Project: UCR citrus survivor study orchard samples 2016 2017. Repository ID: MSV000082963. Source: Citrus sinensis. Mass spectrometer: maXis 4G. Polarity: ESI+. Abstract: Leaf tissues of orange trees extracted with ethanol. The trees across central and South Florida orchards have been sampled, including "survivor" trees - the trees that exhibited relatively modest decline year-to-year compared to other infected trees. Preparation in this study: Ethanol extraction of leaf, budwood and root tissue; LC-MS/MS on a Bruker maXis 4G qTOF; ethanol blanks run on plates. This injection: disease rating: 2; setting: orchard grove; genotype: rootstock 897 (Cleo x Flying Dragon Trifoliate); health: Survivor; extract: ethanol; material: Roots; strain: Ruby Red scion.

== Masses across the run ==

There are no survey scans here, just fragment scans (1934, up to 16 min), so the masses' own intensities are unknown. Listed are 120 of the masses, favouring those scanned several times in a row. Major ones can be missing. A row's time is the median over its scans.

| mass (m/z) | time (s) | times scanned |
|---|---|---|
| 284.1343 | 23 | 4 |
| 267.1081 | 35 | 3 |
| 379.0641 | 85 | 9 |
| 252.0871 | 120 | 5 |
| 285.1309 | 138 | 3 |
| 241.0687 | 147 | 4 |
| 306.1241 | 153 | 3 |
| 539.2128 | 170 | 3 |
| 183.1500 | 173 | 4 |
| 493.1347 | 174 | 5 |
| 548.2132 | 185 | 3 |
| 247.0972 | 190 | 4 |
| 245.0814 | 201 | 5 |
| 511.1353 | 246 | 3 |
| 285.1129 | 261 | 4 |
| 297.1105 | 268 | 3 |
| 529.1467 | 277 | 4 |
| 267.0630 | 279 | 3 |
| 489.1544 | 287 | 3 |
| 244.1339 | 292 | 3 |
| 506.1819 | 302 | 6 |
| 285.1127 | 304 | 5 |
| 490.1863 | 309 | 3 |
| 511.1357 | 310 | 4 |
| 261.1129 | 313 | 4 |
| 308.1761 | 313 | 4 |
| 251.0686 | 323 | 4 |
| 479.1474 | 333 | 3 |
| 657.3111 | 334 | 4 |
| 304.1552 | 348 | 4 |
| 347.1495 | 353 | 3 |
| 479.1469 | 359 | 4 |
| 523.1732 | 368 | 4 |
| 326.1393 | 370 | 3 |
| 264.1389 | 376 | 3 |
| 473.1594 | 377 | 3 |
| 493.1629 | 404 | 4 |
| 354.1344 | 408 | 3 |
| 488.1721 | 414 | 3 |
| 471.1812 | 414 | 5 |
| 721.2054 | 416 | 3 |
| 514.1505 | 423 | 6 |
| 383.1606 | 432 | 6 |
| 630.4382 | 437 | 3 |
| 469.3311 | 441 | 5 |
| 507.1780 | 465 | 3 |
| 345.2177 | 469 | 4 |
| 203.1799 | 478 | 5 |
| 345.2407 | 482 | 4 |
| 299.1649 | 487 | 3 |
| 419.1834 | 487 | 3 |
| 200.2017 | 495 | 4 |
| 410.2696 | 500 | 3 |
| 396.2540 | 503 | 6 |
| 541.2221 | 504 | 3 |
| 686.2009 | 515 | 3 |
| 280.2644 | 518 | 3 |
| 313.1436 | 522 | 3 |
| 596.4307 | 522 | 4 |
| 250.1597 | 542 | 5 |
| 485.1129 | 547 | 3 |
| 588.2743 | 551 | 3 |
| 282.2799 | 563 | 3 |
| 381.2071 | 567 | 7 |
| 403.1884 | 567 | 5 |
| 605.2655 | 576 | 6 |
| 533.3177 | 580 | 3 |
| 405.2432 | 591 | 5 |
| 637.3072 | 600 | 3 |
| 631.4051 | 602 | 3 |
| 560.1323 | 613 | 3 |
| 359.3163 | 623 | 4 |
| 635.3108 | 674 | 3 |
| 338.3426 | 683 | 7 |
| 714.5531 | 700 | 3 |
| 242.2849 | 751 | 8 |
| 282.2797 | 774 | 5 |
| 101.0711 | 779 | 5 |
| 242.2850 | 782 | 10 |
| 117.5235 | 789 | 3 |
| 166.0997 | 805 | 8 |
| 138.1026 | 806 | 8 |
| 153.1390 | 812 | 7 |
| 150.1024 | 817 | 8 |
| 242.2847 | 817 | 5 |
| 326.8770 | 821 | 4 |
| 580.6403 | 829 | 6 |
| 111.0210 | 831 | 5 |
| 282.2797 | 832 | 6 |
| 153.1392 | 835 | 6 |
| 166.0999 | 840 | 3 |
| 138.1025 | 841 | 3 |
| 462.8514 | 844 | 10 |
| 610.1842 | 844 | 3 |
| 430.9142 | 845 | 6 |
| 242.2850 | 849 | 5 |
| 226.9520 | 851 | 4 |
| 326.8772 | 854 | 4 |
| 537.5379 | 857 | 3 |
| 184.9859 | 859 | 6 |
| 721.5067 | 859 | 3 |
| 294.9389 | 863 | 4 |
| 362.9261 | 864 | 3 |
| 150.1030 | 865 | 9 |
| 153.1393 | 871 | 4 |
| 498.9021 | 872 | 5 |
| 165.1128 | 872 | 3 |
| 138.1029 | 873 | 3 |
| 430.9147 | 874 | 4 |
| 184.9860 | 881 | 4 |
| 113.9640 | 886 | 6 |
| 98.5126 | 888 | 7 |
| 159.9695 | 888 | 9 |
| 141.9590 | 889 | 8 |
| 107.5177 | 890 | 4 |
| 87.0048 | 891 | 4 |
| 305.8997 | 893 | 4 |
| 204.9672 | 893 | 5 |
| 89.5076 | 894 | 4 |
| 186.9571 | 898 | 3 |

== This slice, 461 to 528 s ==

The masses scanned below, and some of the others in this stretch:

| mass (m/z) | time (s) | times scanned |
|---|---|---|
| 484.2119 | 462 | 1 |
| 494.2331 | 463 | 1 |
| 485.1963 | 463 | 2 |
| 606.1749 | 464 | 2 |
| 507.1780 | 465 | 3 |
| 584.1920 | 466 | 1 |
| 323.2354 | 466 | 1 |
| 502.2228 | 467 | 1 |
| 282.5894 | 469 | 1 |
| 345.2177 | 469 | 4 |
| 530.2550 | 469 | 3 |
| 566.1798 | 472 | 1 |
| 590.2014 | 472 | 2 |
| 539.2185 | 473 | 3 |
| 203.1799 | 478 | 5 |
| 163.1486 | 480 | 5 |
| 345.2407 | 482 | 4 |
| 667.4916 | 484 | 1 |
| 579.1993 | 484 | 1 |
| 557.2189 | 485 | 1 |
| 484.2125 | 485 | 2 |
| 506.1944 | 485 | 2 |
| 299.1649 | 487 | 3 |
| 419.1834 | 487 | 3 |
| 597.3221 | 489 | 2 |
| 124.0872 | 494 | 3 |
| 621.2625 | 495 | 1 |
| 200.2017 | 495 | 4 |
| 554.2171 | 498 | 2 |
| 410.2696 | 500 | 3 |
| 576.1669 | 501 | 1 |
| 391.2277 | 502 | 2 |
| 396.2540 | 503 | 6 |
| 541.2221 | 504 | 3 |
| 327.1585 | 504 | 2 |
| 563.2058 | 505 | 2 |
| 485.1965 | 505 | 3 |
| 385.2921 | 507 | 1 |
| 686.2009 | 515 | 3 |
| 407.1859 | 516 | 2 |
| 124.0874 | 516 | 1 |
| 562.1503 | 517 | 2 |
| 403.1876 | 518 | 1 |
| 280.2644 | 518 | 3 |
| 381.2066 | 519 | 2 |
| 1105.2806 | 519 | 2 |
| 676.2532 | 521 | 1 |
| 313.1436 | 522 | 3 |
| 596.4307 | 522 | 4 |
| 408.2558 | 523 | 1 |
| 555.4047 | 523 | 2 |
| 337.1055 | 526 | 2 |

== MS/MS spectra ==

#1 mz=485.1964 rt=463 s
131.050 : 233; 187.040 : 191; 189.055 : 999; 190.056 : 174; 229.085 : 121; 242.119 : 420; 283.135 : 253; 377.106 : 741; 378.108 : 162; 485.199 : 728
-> Ion C30H29O6+, likely [M+H]+ of C30H28O6; structure open. (p = 0.83). Likely class: Coumarins and derivatives. A better scan would help confirm this.
Peaks:
- 131.050: C9H7O+
- 187.040: C11H7O3+
- 189.055: C11H9O3+
- 229.085: C14H13O3+
- 283.135: C18H19O3+
- 377.106: C22H17O6+
- 485.199: precursor

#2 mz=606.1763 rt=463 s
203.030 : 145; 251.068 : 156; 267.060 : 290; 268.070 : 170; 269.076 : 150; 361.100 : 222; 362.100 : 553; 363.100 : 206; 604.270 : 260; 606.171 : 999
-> Ion C33H29NNaO9+, likely [M+Na]+ of C33H29NO9; structure open. A better scan would help confirm this. (p = 0.86).
Chance of each structure for C33H29NO9 [M+Na]+:
- Cn1c2c(OC3c4c(ccc5ccc(=O)oc45)OC(C)(C)C3O)c(O)ccc2c(=O)c2c(O)cc3c(c21)C=CC(C)(C)O3 (15%)
- not listed (85%)
Peaks:
- 203.030: C9H8NaO4+
- 251.068: C14H12NaO3+
- 606.171: precursor

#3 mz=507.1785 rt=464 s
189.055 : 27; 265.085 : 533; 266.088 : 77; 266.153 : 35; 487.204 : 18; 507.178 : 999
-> Appears at about the same time as scan 1, and the two masses fit one molecule, C30H28O6, as [M+H]+ there and [M+Na]+ here. So this ion is probably C30H28NaO6+.

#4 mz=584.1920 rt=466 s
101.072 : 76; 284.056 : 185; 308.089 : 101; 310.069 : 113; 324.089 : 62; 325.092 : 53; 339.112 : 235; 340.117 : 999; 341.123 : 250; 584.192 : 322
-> Elutes with scan 2, and together they fit one molecule, C33H29NO9, as [M+Na]+ there and [M+H]+ here. [M+H]+ of C33H29NO9; a weak lead is Cn1c2c(OC3c4c(ccc5ccc(=O)oc45)OC(C)(C)C3O)c(O)ccc2c(=O)c2c(O)cc3c(c21)C=CC(C)(C)O3 or something close to it. (p = 0.52). Likely class: Quinolines and derivatives.
Chance of each structure for C33H29NO9 [M+H]+:
- Cn1c2c(OC3c4c(ccc5ccc(=O)oc45)OC(C)(C)C3O)c(O)ccc2c(=O)c2c(O)cc3c(c21)C=CC(C)(C)O3 (41%)
- not listed (59%)
Peaks:
- 284.056: C15H10NO5+
- 324.089: C18H14NO5+
- 325.092: C15H17O8+
- 340.117: C19H18NO5+
- 584.192: precursor

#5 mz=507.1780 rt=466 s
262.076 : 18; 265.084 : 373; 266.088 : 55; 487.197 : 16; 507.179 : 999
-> Appears at about the same time as scan 1, and together they fit one molecule, C30H28O6, as [M+H]+ there and [M+Na]+ here. That would make the ion C30H28NaO6+.
Peaks:
- 265.084: C15H14NaO3+
- 507.179: precursor

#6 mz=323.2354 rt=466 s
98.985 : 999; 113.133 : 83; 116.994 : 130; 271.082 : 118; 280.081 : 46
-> [M+H]+ of C16H35O4P; best candidate, uncertain: Bis(2-ethylhexyl) phosphate, CCCCC(CC)COP(=O)(O)OCC(CC)CCCC. (p = 0.60).
Chance of each structure for C16H35O4P [M+H]+:
- Bis(2-ethylhexyl) phosphate, CCCCC(CC)COP(=O)(O)OCC(CC)CCCC (60%)
- not listed (40%)
Peaks:
- 98.985: H4O4P+
- 113.133: C8H17+

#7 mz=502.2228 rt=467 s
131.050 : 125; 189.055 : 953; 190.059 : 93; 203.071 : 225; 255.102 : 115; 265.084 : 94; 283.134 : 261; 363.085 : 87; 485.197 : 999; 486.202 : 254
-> Elutes with scan 1, and the two masses fit one molecule, C30H28O6, as [M+H]+ there and [M+NH4]+ here. That would make the ion C30H32NO6+.
Peaks:
- 131.050: C9H7O+
- 189.055: C11H9O3+
- 203.071: C12H11O3+
- 255.102: C16H15O3+
- 283.134: C18H19O3+
- 363.085: C21H15O6+
- 485.197: C30H29O6+ loss of NH3

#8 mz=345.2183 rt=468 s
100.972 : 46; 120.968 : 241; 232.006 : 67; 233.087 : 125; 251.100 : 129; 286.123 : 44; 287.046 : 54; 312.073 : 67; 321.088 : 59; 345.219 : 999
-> Comes out with scan 6, and the two masses fit one molecule, C16H35O4P, as [M+H]+ there and [M+Na]+ here. That would make the ion C16H35NaO4P+.

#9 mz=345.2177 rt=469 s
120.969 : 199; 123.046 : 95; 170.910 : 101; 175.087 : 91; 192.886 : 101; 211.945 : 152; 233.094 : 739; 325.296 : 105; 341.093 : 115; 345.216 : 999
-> Comes out with scan 6, and the two masses fit one molecule, C16H35O4P, as [M+H]+ there and [M+Na]+ here. So this ion is probably C16H35NaO4P+.

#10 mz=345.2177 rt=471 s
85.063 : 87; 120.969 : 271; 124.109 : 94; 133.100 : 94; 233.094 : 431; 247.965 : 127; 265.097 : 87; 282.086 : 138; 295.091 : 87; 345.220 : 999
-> Appears at about the same time as scan 6, and together they fit one molecule, C16H35O4P, as [M+H]+ there and [M+Na]+ here. The ion is then C16H35NaO4P+.

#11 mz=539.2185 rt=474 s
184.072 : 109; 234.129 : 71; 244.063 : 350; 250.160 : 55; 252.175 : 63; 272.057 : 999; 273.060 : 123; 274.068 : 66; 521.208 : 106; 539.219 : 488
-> Ranked ion formulas (unconfirmed): C32H31N2O6+ 0.20. Mass differences fit H2O to 521.208.

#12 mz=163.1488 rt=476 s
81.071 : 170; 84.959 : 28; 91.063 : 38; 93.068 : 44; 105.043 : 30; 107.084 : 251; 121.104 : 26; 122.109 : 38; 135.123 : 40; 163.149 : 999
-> Composition C12H19+; not identified further. A better scan would help confirm this.

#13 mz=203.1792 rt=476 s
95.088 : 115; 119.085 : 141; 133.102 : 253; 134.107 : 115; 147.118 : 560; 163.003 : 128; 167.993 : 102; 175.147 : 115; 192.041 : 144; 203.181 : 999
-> Composition C15H23+; not identified further.

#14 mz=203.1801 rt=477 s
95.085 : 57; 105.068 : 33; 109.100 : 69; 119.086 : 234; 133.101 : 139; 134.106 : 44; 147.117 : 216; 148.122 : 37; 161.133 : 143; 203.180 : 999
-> Composition C15H23+; not identified further. (p = 1.00).
Peaks:
- 95.085: C7H11+
- 119.086: C9H11+ loss of C6H12
- 133.101: C10H13+ loss of C5H10
- 147.117: C11H15+ loss of C4H8
- 161.133: C12H17+ loss of C3H6
- 203.180: precursor

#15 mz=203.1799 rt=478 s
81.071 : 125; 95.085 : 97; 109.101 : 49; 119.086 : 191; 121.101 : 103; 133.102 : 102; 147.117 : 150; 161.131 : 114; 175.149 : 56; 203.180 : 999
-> Composition C15H23+; not identified further. (p = 1.00).
Peaks:
- 81.071: C6H9+
- 95.085: C7H11+
- 109.101: C8H13+ loss of C7H10
- 119.086: C9H11+ loss of C6H12
- 121.101: C9H13+ loss of C6H10
- 133.102: C10H13+ loss of C5H10
- 147.117: C11H15+ loss of C4H8
- 175.149: C13H19+ loss of C2H4
- 203.180: precursor

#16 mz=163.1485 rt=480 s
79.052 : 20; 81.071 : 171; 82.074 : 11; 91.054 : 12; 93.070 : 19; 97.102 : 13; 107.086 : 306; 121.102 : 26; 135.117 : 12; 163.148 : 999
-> Composition C12H19+; not identified further. (p = 1.00).
Peaks:
- 81.071: C6H9+ loss of C6H10
- 93.070: C7H9+ loss of C5H10
- 97.102: C7H13+ loss of C5H6
- 107.086: C8H11+ loss of C4H8
- 121.102: C9H13+ loss of C3H6
- 163.148: precursor

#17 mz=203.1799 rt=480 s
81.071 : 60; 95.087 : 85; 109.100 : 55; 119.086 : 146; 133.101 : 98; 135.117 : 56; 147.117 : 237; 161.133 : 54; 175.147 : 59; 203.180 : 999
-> Composition C15H23+; not identified further. (p = 1.00).
Peaks:
- 81.071: C6H9+
- 95.087: C7H11+
- 109.100: C8H13+ loss of C7H10
- 119.086: C9H11+ loss of C6H12
- 133.101: C10H13+ loss of C5H10
- 135.117: C10H15+ loss of C5H8
- 147.117: C11H15+ loss of C4H8
- 161.133: C12H17+ loss of C3H6
- 175.147: C13H19+ loss of C2H4
- 203.180: precursor

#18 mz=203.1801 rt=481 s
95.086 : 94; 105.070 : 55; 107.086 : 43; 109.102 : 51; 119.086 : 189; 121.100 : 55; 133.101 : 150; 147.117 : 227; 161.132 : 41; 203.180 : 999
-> Composition C15H23+; not identified further. (p = 1.00).
Peaks:
- 95.086: C7H11+
- 105.070: C8H9+ loss of C7H14
- 107.086: C8H11+ loss of C7H12
- 109.102: C8H13+ loss of C7H10
- 119.086: C9H11+ loss of C6H12
- 133.101: C10H13+ loss of C5H10
- 147.117: C11H15+ loss of C4H8
- 161.132: C12H17+ loss of C3H6
- 203.180: precursor

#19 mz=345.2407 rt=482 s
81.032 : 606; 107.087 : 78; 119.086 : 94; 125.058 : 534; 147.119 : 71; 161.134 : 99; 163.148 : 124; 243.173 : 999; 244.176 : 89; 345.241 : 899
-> Ion C20H34NaO3+, likely [M+Na]+ of C20H34O3; structure open. (p = 0.83).
Chance of each structure for C20H34O3 [M+Na]+:
- CC(C)CC(=O)OC1CC2(C)OC(C)(C)C1CC1C(C)CCC12 (11%)
- CC1=CCC2(C)CCC(O)(C(C)C)C2C(OC(=O)CC(C)C)C1 (5%)
- CCC(C)C(=O)OC(C)(C)C12CC3CC(C1)C(C(C)(C)O)(C3)C2 (4%)
- not listed (80%)
Peaks:
- 81.032: C3H6NaO+
- 107.087: C8H11+
- 119.086: C9H11+
- 125.058: C5H10NaO2+
- 147.119: C11H15+
- 161.134: C12H17+
- 163.148: C12H19+
- 345.241: precursor

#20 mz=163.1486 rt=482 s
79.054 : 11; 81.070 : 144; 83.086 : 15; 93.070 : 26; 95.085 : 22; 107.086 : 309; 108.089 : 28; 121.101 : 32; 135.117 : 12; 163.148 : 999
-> Composition C12H19+; not identified further. (p = 1.00).
Peaks:
- 81.070: C6H9+ loss of C6H10
- 83.086: C6H11+ loss of C6H8
- 93.070: C7H9+ loss of C5H10
- 95.085: C7H11+ loss of C5H8
- 107.086: C8H11+ loss of C4H8
- 121.101: C9H13+ loss of C3H6
- 163.148: precursor

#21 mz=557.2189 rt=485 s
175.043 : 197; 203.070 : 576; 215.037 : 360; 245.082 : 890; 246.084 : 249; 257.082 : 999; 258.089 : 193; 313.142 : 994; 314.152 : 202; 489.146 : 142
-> Ion C33H33O8+, likely [M+H]+ of C33H32O8; structure open. (p = 0.93).
Chance of each structure for C33H32O8 [M+H]+:
- C=CC(C)(C)c1c2c(c(OC3c4c(ccc5ccc(=O)oc45)OC(C)(C)C3O)c3ccc(=O)oc13)C=CC(C)(C)O2 (18%)
- not listed (82%)
Peaks:
- 203.070: C12H11O3+
- 245.082: C14H13O4+
- 257.082: C15H13O4+
- 313.142: C19H21O4+

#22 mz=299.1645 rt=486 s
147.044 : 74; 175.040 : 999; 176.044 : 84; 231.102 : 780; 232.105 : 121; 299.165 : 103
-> Composition C19H23O3+; not identified further. (p = 1.00).
Peaks:
- 147.044: C9H7O2+
- 175.040: C10H7O3+
- 231.102: C14H15O3+ loss of C5H8
- 299.165: precursor

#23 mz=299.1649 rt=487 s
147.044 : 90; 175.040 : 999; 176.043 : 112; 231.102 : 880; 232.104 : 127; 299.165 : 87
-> Composition C19H23O3+; not identified further. (p = 1.00). Likely class: Coumarins and derivatives.
Peaks:
- 147.044: C9H7O2+
- 175.040: C10H7O3+
- 231.102: C14H15O3+ loss of C5H8
- 299.165: precursor

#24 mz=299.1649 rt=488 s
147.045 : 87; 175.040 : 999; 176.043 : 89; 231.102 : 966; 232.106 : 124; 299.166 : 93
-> Composition C19H23O3+; not identified further. (p = 1.00).
Peaks:
- 147.045: C9H7O2+
- 175.040: C10H7O3+
- 231.102: C14H15O3+ loss of C5H8
- 299.166: precursor

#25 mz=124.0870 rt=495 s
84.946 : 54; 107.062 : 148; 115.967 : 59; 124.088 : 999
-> Ion C6H10N3+, likely [M+H]+ of C6H9N3; structure open. (p = 0.95).
Chance of each structure for C6H9N3 [M+H]+:
- benzene-1,3,5-triamine, Nc1cc(N)cc(N)c1 (35%)
- benzene-1,2,4-triamine, Nc1ccc(N)c(N)c1 (14%)
- not listed (51%)
Peaks:
- 107.062: C6H7N2+ loss of NH3
- 124.088: precursor

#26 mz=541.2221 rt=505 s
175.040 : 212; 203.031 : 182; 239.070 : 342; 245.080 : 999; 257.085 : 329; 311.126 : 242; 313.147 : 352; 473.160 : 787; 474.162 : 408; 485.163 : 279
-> Ion C33H33O7+, likely [M+H]+ of C33H32O7; structure open. (p = 0.94). Likely class: Coumarins and derivatives.
Peaks:
- 175.040: C10H7O3+
- 239.070: C15H11O3+
- 245.080: C14H13O4+
- 313.147: C19H21O4+
- 473.160: C28H25O7+ loss of C5H8
- 485.163: C29H25O7+ loss of C4H8

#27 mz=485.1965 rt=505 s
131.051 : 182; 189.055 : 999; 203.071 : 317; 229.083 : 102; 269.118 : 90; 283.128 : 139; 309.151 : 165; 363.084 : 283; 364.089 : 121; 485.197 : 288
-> Ion C30H29O6+, likely [M+H]+ of C30H28O6; structure open. (p = 0.84).
Peaks:
- 131.051: C9H7O+
- 189.055: C11H9O3+
- 203.071: C12H11O3+
- 269.118: C17H17O3+
- 309.151: C20H21O3+
- 363.084: C21H15O6+
- 485.197: precursor

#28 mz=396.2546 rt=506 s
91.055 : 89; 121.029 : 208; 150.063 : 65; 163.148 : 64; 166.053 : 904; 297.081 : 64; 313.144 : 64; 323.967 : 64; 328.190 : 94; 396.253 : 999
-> Best ion formula, uncertain: C25H34NO3+. A better scan would help confirm this.

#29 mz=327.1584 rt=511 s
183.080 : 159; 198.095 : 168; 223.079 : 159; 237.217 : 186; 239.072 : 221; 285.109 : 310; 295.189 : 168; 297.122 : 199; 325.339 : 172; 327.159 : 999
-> Composition C20H23O4+; not identified further. A better scan would help confirm this. Some main peaks are unassigned, so the spectrum may be mixed.

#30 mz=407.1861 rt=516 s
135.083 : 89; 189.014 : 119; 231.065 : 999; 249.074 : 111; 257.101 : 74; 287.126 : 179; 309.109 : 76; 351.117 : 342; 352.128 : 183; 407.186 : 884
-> Ion C25H27O5+, likely [M+H]+ of C25H26O5; structure open. (p = 0.83).
Chance of each structure for C25H26O5 [M+H]+:
- Erythrisenegalone, CC(C)=CCc1c(O)c2c(c3c1OC(C)(C)C=C3)OC(c1ccc(O)cc1)CC2=O (9%)
- lupinifolin, CC(C)=CCc1c2c(c(O)c3c1OC(c1ccc(O)cc1)CC3=O)C=CC(C)(C)O2 (4%)
- CC(C)=CCc1c(O)c(C(=O)C=Cc2ccc(O)cc2)c(O)c2c1OC(C)(C)C=C2 (4%)
- not listed (83%)
Peaks:
- 231.065: C13H11O4+
- 287.126: C17H19O4+
- 407.186: precursor

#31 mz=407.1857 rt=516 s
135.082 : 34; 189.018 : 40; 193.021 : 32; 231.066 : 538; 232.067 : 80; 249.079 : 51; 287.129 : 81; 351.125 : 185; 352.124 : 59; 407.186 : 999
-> Ion C25H27O5+, likely [M+H]+ of C25H26O5; structure open. (p = 0.94).
Peaks:
- 135.082: C9H11O+
- 231.066: C13H11O4+
- 249.079: C13H13O5+
- 287.129: C17H19O4+
- 351.125: C21H19O5+ loss of C4H8
- 407.186: precursor

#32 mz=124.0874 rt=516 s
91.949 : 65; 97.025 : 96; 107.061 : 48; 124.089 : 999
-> Best ion formula, uncertain: C6H10N3+.

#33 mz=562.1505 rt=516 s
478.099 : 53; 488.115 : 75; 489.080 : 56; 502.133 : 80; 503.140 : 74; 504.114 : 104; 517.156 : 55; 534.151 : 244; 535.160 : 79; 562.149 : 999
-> Ion C33H24NO8+, likely [M+H]+ of C33H23NO8; structure open. (p = 0.78).
Peaks:
- 488.115: C30H18NO6+ loss of C3H6O2
- 502.133: C31H20NO6+ loss of C2H4O2
- 504.114: C30H18NO7+ loss of C3H6O
- 562.149: precursor

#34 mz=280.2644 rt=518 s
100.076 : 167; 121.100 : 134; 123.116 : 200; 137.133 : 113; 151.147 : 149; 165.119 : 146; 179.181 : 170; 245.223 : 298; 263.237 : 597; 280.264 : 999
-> A weak lead: FA 18:2 amide, C18H33NO, [M+H]+.

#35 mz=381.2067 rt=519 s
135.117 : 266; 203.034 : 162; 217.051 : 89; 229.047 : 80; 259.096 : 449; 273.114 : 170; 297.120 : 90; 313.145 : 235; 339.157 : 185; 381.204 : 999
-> Ion C24H29O4+, likely [M+H]+ of C24H28O4; structure open. (p = 0.74).
Chance of each structure for C24H28O4 [M+H]+:
- Kinocoumarin, C=CC(C)(C)C1=Cc2c(c(C(C)(C)C=C)c3oc(=O)ccc3c2O)OC1(C)C (8%)
- Clausarin, C=CC(C)(C)c1cc2c(O)c3c(c(C(C)(C)C=C)c2oc1=O)OC(C)(C)C=C3 (6%)
- not listed (86%)
Peaks:
- 135.117: C10H15+
- 203.034: C11H7O4+
- 217.051: C12H9O4+
- 259.096: C15H15O4+
- 273.114: C16H17O4+
- 313.145: C19H21O4+ loss of C5H8
- 381.204: precursor

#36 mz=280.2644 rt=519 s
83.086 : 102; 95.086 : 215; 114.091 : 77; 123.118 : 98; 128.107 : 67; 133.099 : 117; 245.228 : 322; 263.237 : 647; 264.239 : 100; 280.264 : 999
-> Probably FA 18:2 amide, C18H33NO, as [M+H]+. (p = 0.75).
Peaks:
- 83.086: C6H11+
- 95.086: C7H11+
- 114.091: C6H12NO+
- 123.118: C9H15+
- 128.107: C7H14NO+
- 245.228: C18H29+ loss of H2O + NH3
- 263.237: C18H31O+ loss of NH3
- 280.264: precursor

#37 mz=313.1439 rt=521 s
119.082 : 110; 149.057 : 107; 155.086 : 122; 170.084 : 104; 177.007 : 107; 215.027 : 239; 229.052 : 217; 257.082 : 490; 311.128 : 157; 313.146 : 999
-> Best ion formula, uncertain: C19H21O4+.

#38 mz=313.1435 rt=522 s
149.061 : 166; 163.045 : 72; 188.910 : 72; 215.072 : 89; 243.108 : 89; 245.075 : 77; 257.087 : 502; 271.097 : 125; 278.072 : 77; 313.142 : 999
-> Ion C19H21O4+, likely [M+H]+ of C19H20O4; structure open.

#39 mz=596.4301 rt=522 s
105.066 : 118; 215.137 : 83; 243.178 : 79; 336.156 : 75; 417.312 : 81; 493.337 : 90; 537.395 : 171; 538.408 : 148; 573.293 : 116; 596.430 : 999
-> Best ion formula, uncertain: C37H58NO5+. This ion alone may not settle the call.

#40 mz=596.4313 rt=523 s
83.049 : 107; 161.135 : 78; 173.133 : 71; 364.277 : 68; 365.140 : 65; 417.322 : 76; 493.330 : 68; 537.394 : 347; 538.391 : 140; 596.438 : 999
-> Best ion formula, uncertain: C37H58NO5+. This ion alone may not settle the call. (p = 0.60).
Peaks:
- 83.049: C5H7O+
- 173.133: C13H17+
- 493.330: C32H45O4+
- 537.394: C35H53O4+ loss of C2H5NO
- 538.391: C34H52NO4+ loss of C3H6O
- 596.438: precursor

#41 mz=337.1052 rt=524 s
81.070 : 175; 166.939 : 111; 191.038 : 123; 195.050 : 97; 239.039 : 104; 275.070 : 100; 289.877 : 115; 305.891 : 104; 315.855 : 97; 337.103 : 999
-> Best ion formula, uncertain: C18H18NaO5+. A better scan would help confirm this.

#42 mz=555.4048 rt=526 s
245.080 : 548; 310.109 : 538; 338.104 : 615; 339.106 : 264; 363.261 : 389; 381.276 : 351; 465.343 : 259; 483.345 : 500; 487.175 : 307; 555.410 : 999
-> Best ion formula, uncertain: C35H55O5+. A better scan would help confirm this.

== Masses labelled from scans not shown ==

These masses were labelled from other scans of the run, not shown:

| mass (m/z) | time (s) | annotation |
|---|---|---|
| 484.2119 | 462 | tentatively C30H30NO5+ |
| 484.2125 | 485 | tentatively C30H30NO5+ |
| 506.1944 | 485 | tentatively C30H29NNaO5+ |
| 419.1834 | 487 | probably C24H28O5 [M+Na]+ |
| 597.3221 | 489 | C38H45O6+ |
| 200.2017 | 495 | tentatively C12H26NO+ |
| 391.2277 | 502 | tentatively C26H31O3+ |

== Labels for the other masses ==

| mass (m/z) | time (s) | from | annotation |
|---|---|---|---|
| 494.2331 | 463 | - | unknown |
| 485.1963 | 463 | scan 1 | probably C30H28O6 [M+H]+ |
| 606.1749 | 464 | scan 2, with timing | probably [M+Na]+ of the molecule that gives 584.1920 (C33H29NO9) |
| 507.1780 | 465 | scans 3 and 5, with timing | probably [M+Na]+ of the molecule that gives 485.1963 (C30H28O6) |
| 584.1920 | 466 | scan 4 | tentatively Cn1c2c(OC3c4c(ccc5ccc(=O)oc45)OC(C)(C)C3O)c(O)ccc2c(=O)c2c(O)cc3c(c21)C=CC(C)(C)O3 or an isomer, C33H29NO9 [M+H]+ |
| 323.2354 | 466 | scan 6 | tentatively Bis(2-ethylhexyl) phosphate, C16H35O4P [M+H]+, usually a lab contaminant |
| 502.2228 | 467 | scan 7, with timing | probably [M+NH4]+ of the molecule that gives 485.1963 (C30H28O6) |
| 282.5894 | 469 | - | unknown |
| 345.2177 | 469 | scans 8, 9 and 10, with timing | probably [M+Na]+ of the molecule that gives 323.2354 (tentatively Bis(2-ethylhexyl) phosphate), usually a lab contaminant |
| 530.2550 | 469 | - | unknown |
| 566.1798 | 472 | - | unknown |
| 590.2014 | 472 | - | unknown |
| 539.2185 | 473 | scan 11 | unknown |
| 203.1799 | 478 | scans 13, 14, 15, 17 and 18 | probably C15H23+ |
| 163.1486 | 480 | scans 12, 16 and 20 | probably C12H19+ |
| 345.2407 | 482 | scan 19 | probably C20H34O3 [M+Na]+ |
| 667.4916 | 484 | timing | probably [2M+Na]+ of the molecule that gives 345.2407 (C20H34O3) |
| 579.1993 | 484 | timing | probably [M+Na]+ of the molecule that gives 557.2189 (C33H32O8) |
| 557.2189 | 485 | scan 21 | probably C33H32O8 [M+H]+ |
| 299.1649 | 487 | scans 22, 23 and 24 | C19H23O3+ |
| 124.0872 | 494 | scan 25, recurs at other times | probably C6H9N3 [M+H]+ (perhaps background, or a peak's tail) |
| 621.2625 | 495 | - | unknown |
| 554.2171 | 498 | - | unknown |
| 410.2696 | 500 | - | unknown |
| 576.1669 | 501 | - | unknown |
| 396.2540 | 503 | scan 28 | tentatively C25H34NO3+ |
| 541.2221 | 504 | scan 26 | probably C33H32O7 [M+H]+ |
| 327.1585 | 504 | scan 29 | probably C20H23O4+ (the spectrum may be mixed) |
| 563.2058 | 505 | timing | probably [M+Na]+ of the molecule that gives 541.2221 (C33H32O7) |
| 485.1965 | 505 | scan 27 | probably C30H28O6 [M+H]+ |
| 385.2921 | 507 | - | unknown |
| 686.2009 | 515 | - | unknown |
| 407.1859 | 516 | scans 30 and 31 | probably C25H26O5 [M+H]+ |
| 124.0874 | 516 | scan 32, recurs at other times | tentatively C6H10N3+ (perhaps background, or a peak's tail) |
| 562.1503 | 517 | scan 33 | probably C33H23NO8 [M+H]+ |
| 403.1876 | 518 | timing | probably [M+Na]+ of the molecule that gives 381.2066 (C24H28O4) |
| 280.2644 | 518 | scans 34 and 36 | likely FA 18:2 amide, C18H33NO [M+H]+ |
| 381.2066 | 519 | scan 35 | probably C24H28O4 [M+H]+ |
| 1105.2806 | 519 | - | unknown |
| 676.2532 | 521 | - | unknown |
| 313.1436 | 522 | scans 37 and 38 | probably C19H20O4 [M+H]+ |
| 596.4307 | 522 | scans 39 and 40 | tentatively C37H58NO5+ |
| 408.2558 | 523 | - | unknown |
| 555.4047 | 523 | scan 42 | tentatively C35H55O5+ |
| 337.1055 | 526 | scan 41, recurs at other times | tentatively C18H18NaO5+ (perhaps background, or a peak's tail) |

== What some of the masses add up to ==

- At 463 s, 3 masses probably come from one molecule, C30H28O6: 485.1963 [M+H]+, 507.1780 [M+Na]+ and 502.2228 [M+NH4]+.
- At 466 s, 2 masses probably come from one molecule, tentatively Cn1c2c(OC3c4c(ccc5ccc(=O)oc45)OC(C)(C)C3O)c(O)ccc2c(=O)c2c(O)cc3c(c21)C=CC(C)(C)O3 or an isomer (C33H29NO9): 584.1920 [M+H]+ and 606.1749 [M+Na]+.
- At 466 s, 2 masses probably come from one molecule, tentatively Bis(2-ethylhexyl) phosphate (C16H35O4P), usually a lab contaminant: 323.2354 [M+H]+ and 345.2177 [M+Na]+.
- At 482 s, 2 masses probably come from one molecule, C20H34O3: 345.2407 [M+Na]+ and 667.4916 [2M+Na]+.
- At 485 s, 2 masses probably come from one molecule, C33H32O8: 557.2189 [M+H]+ and 579.1993 [M+Na]+.
- At 504 s, 2 masses probably come from one molecule, C33H32O7: 541.2221 [M+H]+ and 563.2058 [M+Na]+.
- At 519 s, 2 masses probably come from one molecule, C24H28O4: 381.2066 [M+H]+ and 403.1876 [M+Na]+.